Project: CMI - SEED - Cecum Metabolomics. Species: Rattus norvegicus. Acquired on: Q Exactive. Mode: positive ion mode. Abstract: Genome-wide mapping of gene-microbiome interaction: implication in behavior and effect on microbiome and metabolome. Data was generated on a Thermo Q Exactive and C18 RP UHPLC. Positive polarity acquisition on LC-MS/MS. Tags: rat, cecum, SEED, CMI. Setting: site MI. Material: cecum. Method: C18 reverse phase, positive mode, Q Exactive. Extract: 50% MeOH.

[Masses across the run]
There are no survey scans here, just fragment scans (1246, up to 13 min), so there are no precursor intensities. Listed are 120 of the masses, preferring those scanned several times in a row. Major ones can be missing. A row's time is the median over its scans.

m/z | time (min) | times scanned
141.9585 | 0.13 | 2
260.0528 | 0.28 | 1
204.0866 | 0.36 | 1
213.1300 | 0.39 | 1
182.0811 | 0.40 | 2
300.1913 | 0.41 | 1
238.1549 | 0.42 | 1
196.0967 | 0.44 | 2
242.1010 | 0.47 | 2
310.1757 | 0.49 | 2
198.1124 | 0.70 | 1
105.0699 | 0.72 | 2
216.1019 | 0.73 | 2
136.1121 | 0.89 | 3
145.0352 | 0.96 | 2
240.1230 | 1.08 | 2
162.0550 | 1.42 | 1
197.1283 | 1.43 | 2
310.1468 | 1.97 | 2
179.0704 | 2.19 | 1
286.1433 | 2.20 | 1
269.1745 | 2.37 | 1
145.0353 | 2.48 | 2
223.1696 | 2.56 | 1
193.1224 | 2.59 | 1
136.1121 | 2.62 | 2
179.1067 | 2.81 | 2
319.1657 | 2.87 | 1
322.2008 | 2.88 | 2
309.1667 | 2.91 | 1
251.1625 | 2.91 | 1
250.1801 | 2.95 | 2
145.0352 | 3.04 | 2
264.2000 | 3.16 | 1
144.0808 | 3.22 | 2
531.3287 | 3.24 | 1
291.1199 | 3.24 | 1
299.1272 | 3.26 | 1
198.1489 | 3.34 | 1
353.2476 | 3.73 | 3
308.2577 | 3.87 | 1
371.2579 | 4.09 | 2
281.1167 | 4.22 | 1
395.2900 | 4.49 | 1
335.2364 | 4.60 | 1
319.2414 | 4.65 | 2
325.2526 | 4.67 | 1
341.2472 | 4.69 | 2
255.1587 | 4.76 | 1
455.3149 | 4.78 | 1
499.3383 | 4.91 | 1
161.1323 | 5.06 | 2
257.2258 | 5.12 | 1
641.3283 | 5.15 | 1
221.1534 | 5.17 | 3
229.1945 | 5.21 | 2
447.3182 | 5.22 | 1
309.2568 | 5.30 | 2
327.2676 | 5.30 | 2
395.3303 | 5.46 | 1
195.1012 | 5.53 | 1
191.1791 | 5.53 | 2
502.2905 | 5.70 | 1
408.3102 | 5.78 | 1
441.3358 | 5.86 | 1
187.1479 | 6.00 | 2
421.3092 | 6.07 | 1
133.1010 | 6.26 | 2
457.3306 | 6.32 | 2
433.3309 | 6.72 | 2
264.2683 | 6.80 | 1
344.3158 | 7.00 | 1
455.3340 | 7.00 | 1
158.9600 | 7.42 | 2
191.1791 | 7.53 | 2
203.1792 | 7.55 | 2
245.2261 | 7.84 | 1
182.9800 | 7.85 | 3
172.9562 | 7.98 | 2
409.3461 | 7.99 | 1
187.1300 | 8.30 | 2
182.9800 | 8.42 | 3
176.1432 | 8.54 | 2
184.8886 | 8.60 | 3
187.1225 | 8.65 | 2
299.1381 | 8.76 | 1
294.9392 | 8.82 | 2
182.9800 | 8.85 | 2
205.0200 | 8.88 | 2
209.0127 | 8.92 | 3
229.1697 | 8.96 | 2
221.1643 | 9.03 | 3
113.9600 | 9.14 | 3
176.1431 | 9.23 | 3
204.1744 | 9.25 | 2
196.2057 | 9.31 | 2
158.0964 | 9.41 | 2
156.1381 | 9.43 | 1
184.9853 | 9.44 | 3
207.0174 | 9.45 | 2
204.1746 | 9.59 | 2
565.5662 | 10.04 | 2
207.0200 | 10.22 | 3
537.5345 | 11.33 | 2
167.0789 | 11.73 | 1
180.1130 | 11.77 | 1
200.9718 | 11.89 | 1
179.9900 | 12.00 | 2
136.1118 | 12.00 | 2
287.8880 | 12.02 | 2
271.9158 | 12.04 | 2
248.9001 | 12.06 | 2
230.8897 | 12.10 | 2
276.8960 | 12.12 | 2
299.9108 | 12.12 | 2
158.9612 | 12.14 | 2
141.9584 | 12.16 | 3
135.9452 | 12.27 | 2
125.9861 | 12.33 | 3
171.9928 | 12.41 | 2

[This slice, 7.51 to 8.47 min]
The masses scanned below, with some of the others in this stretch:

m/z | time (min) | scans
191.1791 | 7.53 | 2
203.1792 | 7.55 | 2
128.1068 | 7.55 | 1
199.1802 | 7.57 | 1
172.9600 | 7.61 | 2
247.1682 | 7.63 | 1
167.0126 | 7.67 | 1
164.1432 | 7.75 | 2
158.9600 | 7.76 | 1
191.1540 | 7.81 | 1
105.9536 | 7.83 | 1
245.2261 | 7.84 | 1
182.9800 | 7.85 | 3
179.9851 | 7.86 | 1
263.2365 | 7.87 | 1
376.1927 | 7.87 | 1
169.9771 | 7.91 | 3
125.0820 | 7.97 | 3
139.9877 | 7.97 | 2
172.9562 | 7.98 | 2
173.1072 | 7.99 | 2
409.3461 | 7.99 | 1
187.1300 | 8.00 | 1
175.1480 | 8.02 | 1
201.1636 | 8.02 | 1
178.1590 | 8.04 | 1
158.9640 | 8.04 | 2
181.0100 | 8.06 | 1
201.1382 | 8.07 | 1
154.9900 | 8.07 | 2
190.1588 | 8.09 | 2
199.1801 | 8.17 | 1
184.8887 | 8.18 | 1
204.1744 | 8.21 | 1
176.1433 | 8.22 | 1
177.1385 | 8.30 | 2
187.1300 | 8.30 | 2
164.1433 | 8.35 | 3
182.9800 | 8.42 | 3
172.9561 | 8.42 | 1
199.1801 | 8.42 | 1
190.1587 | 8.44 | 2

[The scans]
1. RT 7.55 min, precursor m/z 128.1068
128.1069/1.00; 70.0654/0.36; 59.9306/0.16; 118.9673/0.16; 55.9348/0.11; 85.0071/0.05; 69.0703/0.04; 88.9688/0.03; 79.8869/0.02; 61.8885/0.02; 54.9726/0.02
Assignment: The ion is C7H14NO+.

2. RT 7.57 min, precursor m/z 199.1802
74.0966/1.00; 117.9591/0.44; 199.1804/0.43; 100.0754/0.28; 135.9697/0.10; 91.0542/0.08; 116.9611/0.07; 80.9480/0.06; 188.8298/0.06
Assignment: Ion C11H23N2O+, likely [M+H]+ of C11H22N2O; structure open. Estimated probability 0.97. Class: Organic carbonic acids and derivatives.
Chance of each structure for C11H22N2O [M+H]+:
  3-cyclohexyl-1,1-diethylurea, CCN(CC)C(=O)NC1CCCCC1, p=0.27
  something else, p=0.73
Fragment ions:
  74.0966: C4H12N+
  91.0542: C7H7+
  100.0754: C5H10NO+ (loss of C6H13N)
  199.1804: C11H23N2O+ precursor

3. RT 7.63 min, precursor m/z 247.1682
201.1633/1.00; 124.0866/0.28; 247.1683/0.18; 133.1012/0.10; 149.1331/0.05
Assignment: Ion C16H23O2+, likely [M+H]+ of C16H22O2; structure open. Estimated probability 0.77.
Chance of each structure for C16H22O2 [M+H]+:
  2-[4-[(1R,2R)-2-methylcyclohexyl]phenyl]propanoic acid, CC(C(=O)O)c1ccc(C2CCCCC2C)cc1, p=0.22
  CC1CC2CC1C1C2C2CC1C1(CCOC1=O)C2, p=0.04
  something else, p=0.74
Fragment ions:
  133.1012: C10H13+
  149.1331: C11H17+ (loss of C5H6O2)
  201.1633: C15H21+ (loss of CH2O2)
  247.1683: C16H23O2+ precursor

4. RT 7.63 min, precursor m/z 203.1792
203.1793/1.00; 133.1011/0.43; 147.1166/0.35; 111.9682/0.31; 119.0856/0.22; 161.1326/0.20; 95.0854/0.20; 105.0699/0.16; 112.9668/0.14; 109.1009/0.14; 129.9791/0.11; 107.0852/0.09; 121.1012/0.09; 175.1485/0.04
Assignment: The ion is C15H23+. Estimated probability 1.00.
Fragment ions:
  95.0854: C7H11+
  105.0699: C8H9+ (loss of C7H14)
  107.0852: C8H11+ (loss of C7H12)
  109.1009: C8H13+ (loss of C7H10)
  119.0856: C9H11+ (loss of C6H12)
  121.1012: C9H13+ (loss of C6H10)
  133.1011: C10H13+ (loss of C5H10)
  147.1166: C11H15+ (loss of C4H8)
  161.1326: C12H17+ (loss of C3H6)
  175.1485: C13H19+ (loss of C2H4)
  203.1793: C15H23+ precursor

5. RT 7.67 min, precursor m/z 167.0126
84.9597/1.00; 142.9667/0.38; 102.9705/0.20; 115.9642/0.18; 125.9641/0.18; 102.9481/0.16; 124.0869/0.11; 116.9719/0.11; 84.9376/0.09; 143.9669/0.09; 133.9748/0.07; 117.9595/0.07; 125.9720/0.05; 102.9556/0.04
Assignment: Reads as inorganic or metal-containing ion. Estimated probability 0.80.

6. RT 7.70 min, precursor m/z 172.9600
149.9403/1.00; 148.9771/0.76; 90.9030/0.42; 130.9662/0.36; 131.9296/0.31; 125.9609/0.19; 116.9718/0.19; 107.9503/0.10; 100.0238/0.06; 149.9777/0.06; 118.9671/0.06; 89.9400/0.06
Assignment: Reads as inorganic or metal-containing ion. Estimated probability 0.80.

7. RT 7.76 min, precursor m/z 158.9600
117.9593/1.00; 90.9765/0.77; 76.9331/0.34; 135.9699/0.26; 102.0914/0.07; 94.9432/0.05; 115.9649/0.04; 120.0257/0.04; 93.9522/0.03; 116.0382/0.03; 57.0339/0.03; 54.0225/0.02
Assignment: Reads as inorganic or metal-containing ion. Estimated probability 0.80.

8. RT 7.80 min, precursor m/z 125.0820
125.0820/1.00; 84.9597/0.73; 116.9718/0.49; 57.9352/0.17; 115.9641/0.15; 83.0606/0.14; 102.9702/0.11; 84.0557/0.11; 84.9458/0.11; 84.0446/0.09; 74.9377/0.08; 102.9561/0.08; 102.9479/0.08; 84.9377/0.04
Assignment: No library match. Formula: undetermined. Small ions: 84.0557 C3H6N3+, 84.0446 C4H6NO+, 83.0606 C4H7N2+.

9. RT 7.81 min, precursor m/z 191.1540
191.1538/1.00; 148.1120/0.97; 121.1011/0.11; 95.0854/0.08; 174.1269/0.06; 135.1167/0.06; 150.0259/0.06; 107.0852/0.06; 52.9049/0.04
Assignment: Ion C12H19N2+, likely [M+H]+ of C12H18N2; structure open. Estimated probability 0.95.
Chance of each structure for C12H18N2 [M+H]+:
  1-(2,3-dimethylphenyl)piperazine, Cc1cccc(N2CCNCC2)c1C, p=0.07
  1-(3,4-dimethylphenyl)piperazine, Cc1ccc(N2CCNCC2)cc1C, p=0.04
  1-(3,5-dimethylphenyl)piperazine, Cc1cc(C)cc(N2CCNCC2)c1, p=0.04
  something else, p=0.85
Fragment ions:
  95.0854: C7H11+ (loss of C5H8N2)
  107.0852: C8H11+ (loss of C4H8N2)
  121.1011: C9H13+ (loss of C3H6N2)
  135.1167: C10H15+ (loss of C2H4N2)
  148.1120: C10H14N+ (loss of C2H5N)
  174.1269: C12H16N+ (loss of NH3)
  191.1538: C12H19N2+ precursor

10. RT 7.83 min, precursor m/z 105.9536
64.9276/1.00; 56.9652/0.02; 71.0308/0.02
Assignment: Reads as inorganic or metal-containing ion. A better scan would help confirm this. Estimated probability 0.78.

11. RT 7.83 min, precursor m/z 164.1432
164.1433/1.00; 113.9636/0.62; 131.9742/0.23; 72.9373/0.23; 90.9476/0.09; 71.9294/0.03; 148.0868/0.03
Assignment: Reads as inorganic or metal-containing ion. Estimated probability 0.80.

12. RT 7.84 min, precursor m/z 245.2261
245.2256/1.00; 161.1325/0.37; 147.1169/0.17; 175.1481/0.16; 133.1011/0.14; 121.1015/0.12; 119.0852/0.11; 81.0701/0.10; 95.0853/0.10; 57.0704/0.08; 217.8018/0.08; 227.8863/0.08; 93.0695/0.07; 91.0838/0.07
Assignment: The ion is C18H29+. Estimated probability 1.00.
Fragment ions:
  57.0704: C4H9+
  81.0701: C6H9+
  93.0695: C7H9+
  95.0853: C7H11+
  119.0852: C9H11+
  121.1015: C9H13+
  133.1011: C10H13+
  147.1169: C11H15+ (loss of C7H14)
  161.1325: C12H17+ (loss of C6H12)
  175.1481: C13H19+ (loss of C5H10)
  245.2256: C18H29+ precursor

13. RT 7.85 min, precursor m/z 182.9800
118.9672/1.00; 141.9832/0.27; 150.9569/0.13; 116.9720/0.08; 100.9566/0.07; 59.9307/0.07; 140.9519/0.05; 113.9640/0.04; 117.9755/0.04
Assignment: Reads as inorganic or metal-containing ion. Estimated probability 0.80.

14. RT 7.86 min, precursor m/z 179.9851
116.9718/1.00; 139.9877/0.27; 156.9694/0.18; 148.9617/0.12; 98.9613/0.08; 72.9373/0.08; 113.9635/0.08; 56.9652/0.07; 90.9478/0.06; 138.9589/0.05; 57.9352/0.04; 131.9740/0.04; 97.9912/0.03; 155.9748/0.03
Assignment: Reads as iron adduct ion (FeC5H6N3O+). Estimated probability 0.97.

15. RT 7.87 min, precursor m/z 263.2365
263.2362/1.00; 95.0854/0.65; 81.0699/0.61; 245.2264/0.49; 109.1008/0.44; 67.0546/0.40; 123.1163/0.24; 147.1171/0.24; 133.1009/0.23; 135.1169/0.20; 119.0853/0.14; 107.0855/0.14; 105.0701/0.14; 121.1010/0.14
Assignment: The ion is C18H31O+. Estimated probability 1.00. Class: Fatty Acyls.
Fragment ions:
  67.0546: C5H7+
  81.0699: C6H9+
  95.0854: C7H11+
  105.0701: C8H9+
  107.0855: C8H11+
  109.1008: C8H13+
  119.0853: C9H11+
  121.1010: C9H13+
  123.1163: C9H15+
  133.1009: C10H13+
  135.1169: C10H15+
  147.1171: C11H15+
  245.2264: C18H29+ (loss of H2O)
  263.2362: C18H31O+ precursor

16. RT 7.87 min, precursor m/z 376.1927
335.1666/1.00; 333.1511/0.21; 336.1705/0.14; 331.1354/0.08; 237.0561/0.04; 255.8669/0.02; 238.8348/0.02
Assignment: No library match. Formula candidates: C21H30NO3S+, score 0.11.

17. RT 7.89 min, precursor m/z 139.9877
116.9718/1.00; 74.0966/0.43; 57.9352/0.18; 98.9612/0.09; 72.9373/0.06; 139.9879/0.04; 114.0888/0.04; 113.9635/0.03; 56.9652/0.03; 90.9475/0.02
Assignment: Reads as inorganic or metal-containing ion. Estimated probability 0.80.

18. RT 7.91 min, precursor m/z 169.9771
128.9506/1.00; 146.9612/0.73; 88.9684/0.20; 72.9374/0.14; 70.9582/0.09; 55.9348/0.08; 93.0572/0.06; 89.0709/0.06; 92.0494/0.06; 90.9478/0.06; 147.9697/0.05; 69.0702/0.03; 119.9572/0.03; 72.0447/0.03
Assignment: Reads as inorganic or metal-containing ion. Estimated probability 0.80.

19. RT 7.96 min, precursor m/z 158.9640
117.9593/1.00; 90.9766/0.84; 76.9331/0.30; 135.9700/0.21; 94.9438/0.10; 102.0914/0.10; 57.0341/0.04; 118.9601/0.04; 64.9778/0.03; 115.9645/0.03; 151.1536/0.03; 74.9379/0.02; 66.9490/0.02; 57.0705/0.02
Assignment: Reads as salt cluster ion. Estimated probability 0.80.

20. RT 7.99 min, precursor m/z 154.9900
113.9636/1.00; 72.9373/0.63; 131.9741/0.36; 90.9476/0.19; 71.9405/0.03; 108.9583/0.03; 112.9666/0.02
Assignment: Reads as inorganic or metal-containing ion. Estimated probability 0.80.

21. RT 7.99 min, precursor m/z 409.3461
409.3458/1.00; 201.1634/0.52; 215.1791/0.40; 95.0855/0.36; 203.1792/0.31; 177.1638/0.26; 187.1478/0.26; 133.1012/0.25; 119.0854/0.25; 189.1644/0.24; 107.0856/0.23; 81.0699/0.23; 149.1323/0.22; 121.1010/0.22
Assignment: The ion is C29H45O+. Estimated probability 1.00.
Fragment ions:
  81.0699: C6H9+
  95.0855: C7H11+
  107.0856: C8H11+
  119.0854: C9H11+
  121.1010: C9H13+
  133.1012: C10H13+
  149.1323: C11H17+
  177.1638: C13H21+
  187.1478: C14H19+
  189.1644: C14H21+
  201.1634: C15H21+
  203.1792: C15H23+
  215.1791: C16H23+
  409.3458: C29H45O+ precursor

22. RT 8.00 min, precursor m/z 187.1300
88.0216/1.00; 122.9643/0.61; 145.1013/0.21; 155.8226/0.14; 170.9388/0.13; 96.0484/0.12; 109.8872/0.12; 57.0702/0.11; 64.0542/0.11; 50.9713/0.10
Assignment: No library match. Formula: undetermined.

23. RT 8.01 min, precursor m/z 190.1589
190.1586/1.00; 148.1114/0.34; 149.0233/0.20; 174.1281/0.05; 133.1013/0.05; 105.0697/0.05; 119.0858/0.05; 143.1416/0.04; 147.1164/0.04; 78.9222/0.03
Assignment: The ion is C13H20N+. Estimated probability 1.00.
Chance of each structure for C13H19N [M+H]+:
  3,3-dimethyl-6-propan-2-yl-1,2-dihydroindole, CC(C)c1ccc2c(c1)NCC2(C)C, p=0.04
  2-methyl-8-propan-2-yl-1,2,3,4-tetrahydroquinoline, CC1CCc2cccc(C(C)C)c2N1, p=0.04
  3,3-dimethyl-7-propan-2-yl-1,2-dihydroindole, CC(C)c1cccc2c1NCC2(C)C, p=0.04
  something else, p=0.88
Fragment ions:
  105.0697: C8H9+ (loss of C5H11N)
  119.0858: C9H11+ (loss of C4H9N)
  133.1013: C10H13+ (loss of C3H7N)
  147.1164: C11H15+ (loss of C2H5N)
  148.1114: C10H14N+ (loss of C3H6)
  174.1281: C12H16N+ (loss of CH4)
  190.1586: C13H20N+ precursor

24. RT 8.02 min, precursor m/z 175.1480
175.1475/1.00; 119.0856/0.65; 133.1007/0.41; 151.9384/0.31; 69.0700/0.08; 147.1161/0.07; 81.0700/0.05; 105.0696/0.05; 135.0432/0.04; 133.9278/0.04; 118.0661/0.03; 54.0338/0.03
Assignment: The ion is C13H19+. Estimated probability 1.00.
Fragment ions:
  69.0700: C5H9+
  81.0700: C6H9+ (loss of C7H10)
  105.0696: C8H9+ (loss of C5H10)
  119.0856: C9H11+ (loss of C4H8)
  133.1007: C10H13+ (loss of C3H6)
  147.1161: C11H15+ (loss of C2H4)
  175.1475: C13H19+ precursor

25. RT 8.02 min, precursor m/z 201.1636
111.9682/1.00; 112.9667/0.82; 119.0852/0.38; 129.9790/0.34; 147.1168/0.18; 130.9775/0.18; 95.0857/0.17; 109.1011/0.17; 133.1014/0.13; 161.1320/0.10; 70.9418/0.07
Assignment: The ion is C15H21+. Much of the strong signal is not assigned to this ion.

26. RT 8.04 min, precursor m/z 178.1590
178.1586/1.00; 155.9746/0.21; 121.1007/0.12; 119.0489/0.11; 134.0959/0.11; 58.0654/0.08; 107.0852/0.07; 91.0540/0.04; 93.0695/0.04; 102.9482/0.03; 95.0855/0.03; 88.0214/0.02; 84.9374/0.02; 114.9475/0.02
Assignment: Ion formula probably C12H20N+. Estimated probability 0.75.
Fragment ions:
  58.0654: C3H8N+
  91.0540: C7H7+ (loss of C5H13N)
  93.0695: C7H9+ (loss of C5H11N)
  95.0855: C7H11+ (loss of C5H9N)
  107.0852: C8H11+ (loss of C4H9N)
  121.1007: C9H13+ (loss of C3H7N)
  134.0959: C9H12N+ (loss of C3H8)
  178.1586: C12H20N+ precursor

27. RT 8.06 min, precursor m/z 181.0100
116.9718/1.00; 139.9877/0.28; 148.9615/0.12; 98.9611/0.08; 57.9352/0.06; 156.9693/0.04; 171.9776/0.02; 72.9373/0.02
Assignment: Reads as inorganic or metal-containing ion. Estimated probability 0.80.

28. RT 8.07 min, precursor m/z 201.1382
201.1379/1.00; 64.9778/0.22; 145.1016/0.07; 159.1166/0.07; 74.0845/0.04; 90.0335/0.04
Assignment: Ion C13H17N2+, likely [M+H]+ of C13H16N2; structure open.

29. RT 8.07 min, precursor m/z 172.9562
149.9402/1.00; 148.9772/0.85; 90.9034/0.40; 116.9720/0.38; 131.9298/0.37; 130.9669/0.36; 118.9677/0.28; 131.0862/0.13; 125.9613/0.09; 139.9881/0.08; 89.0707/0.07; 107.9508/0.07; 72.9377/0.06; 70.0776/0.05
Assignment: Reads as inorganic or metal-containing ion. Estimated probability 0.80.

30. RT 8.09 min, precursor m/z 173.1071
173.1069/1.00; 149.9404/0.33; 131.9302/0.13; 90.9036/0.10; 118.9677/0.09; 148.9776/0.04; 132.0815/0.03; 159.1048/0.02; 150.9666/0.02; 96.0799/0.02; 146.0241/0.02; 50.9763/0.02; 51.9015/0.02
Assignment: Reads as inorganic or metal-containing ion. Estimated probability 0.80.

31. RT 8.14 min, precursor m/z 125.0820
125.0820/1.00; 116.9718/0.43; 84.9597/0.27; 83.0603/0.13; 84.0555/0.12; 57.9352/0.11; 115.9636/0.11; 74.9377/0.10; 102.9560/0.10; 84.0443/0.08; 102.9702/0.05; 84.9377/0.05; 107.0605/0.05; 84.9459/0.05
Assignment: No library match. Formula: undetermined. Small ions: 84.0555 C3H6N3+, 84.0443 C4H6NO+, 83.0603 C4H7N2+. Often a marker: 84.0443 (glutamate or glutamine fragment); isomers are possible.

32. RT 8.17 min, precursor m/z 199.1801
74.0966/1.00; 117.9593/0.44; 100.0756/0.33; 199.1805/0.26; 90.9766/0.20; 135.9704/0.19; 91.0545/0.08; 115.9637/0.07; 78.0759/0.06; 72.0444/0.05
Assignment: Ion C11H23N2O+, likely [M+H]+ of C11H22N2O; structure open. Estimated probability 0.75. Class: Organic carbonic acids and derivatives.
Chance of each structure for C11H22N2O [M+H]+:
  3-cyclohexyl-1,1-diethylurea, CCN(CC)C(=O)NC1CCCCC1, p=0.49
  something else, p=0.51
Fragment ions:
  72.0444: C3H6NO+
  74.0966: C4H12N+
  91.0545: C7H7+
  100.0756: C5H10NO+ (loss of C6H13N)
  199.1805: C11H23N2O+ precursor

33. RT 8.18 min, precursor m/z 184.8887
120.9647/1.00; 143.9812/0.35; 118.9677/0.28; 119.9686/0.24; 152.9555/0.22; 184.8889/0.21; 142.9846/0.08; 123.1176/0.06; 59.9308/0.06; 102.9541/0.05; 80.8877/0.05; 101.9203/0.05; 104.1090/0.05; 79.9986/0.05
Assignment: Reads as inorganic or metal-containing ion. Estimated probability 0.80.

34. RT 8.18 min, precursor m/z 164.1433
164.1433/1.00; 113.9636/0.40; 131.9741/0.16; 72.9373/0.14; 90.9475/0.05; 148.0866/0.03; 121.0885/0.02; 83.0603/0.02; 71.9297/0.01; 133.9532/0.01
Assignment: Reads as inorganic or metal-containing ion. Estimated probability 0.80.

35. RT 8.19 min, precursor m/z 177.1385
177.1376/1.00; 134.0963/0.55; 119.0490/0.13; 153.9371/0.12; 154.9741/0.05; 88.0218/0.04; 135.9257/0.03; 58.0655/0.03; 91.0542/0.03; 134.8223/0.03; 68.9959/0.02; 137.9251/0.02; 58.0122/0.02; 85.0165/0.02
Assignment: The ion is C11H17N2+. A better scan would help confirm this. Estimated probability 0.98.
Chance of each structure for C11H16N2 [M+H]+:
  1-methyl-3-phenylpiperazine, CN1CCNC(c2ccccc2)C1, p=0.14
  1-(3-Methylphenyl)piperazine, Cc1cccc(N2CCNCC2)c1, p=0.09
  1-(4-methylphenyl)piperazine, Cc1ccc(N2CCNCC2)cc1, p=0.03
  something else, p=0.74
Fragment ions:
  58.0655: C3H8N+
  91.0542: C7H7+ (loss of C4H10N2)
  134.0963: C9H12N+ (loss of C2H5N)
  177.1376: C11H17N2+ precursor

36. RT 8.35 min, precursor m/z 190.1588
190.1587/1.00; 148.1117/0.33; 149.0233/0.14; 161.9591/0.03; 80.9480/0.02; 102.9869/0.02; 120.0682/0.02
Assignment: The ion is C13H20N+. Estimated probability 1.00.
Chance of each structure for C13H19N [M+H]+:
  3,3-dimethyl-6-propan-2-yl-1,2-dihydroindole, CC(C)c1ccc2c(c1)NCC2(C)C, p=0.04
  2-methyl-8-propan-2-yl-1,2,3,4-tetrahydroquinoline, CC1CCc2cccc(C(C)C)c2N1, p=0.04
  3,3-dimethyl-7-propan-2-yl-1,2-dihydroindole, CC(C)c1cccc2c1NCC2(C)C, p=0.04
  something else, p=0.88
Fragment ions:
  148.1117: C10H14N+ (loss of C3H6)
  190.1587: C13H20N+ precursor

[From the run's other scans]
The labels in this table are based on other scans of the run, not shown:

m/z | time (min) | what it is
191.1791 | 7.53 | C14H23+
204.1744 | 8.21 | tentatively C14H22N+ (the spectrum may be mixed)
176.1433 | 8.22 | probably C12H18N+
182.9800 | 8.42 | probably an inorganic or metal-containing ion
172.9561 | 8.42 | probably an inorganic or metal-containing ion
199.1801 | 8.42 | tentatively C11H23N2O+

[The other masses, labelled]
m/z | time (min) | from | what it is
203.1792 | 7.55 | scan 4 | C15H23+
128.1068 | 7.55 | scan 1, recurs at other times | probably C7H14NO+ (perhaps background, or a peak's tail)
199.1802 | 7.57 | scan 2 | probably C11H22N2O [M+H]+
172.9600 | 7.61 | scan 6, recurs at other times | probably an inorganic or metal-containing ion (perhaps background, or a peak's tail)
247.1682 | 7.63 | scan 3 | probably C16H22O2 [M+H]+
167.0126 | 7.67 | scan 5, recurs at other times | probably an inorganic or metal-containing ion (perhaps background, or a peak's tail)
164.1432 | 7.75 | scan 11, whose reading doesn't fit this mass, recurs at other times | unassigned (perhaps background, or a peak's tail)
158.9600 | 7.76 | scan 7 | probably an inorganic or metal-containing ion
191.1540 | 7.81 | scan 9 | probably C12H18N2 [M+H]+
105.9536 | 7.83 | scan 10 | probably an inorganic or metal-containing ion
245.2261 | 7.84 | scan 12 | C18H29+
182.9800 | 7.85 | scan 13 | probably an inorganic or metal-containing ion
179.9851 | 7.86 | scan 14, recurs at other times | probably an iron adduct ion (perhaps background, or a peak's tail)
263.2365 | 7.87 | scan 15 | C18H31O+
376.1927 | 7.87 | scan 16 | unassigned
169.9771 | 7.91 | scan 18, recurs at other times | probably an inorganic or metal-containing ion (perhaps background, or a peak's tail)
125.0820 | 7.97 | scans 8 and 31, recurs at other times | unassigned (perhaps background, or a peak's tail)
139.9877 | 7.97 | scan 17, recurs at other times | probably an inorganic or metal-containing ion (perhaps background, or a peak's tail)
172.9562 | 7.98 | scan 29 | probably an inorganic or metal-containing ion
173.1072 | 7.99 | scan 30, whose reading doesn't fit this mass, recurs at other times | unassigned (perhaps background, or a peak's tail)
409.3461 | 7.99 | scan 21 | C29H45O+
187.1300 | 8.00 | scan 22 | unassigned
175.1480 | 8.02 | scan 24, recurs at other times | C13H19+ (perhaps background, or a peak's tail)
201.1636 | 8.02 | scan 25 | probably C15H21+ (the spectrum may be mixed)
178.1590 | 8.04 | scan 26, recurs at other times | tentatively C12H20N+ (perhaps background, or a peak's tail)
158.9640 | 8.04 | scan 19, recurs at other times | probably a salt cluster ion (perhaps background, or a peak's tail)
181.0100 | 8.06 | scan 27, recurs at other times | probably an inorganic or metal-containing ion (perhaps background, or a peak's tail)
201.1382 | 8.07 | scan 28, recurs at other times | probably C13H16N2 [M+H]+ (perhaps background, or a peak's tail)
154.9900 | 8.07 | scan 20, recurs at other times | probably an inorganic or metal-containing ion (perhaps background, or a peak's tail)
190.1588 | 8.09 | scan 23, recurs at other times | C13H20N+ (perhaps background, or a peak's tail)
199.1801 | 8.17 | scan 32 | probably C11H22N2O [M+H]+
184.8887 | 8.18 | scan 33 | probably an inorganic or metal-containing ion
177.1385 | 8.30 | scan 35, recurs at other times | probably C11H17N2+ (perhaps background, or a peak's tail)
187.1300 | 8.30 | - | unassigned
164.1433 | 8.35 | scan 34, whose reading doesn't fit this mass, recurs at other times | unassigned (perhaps background, or a peak's tail)
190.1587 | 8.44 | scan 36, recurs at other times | C13H20N+ (perhaps background, or a peak's tail)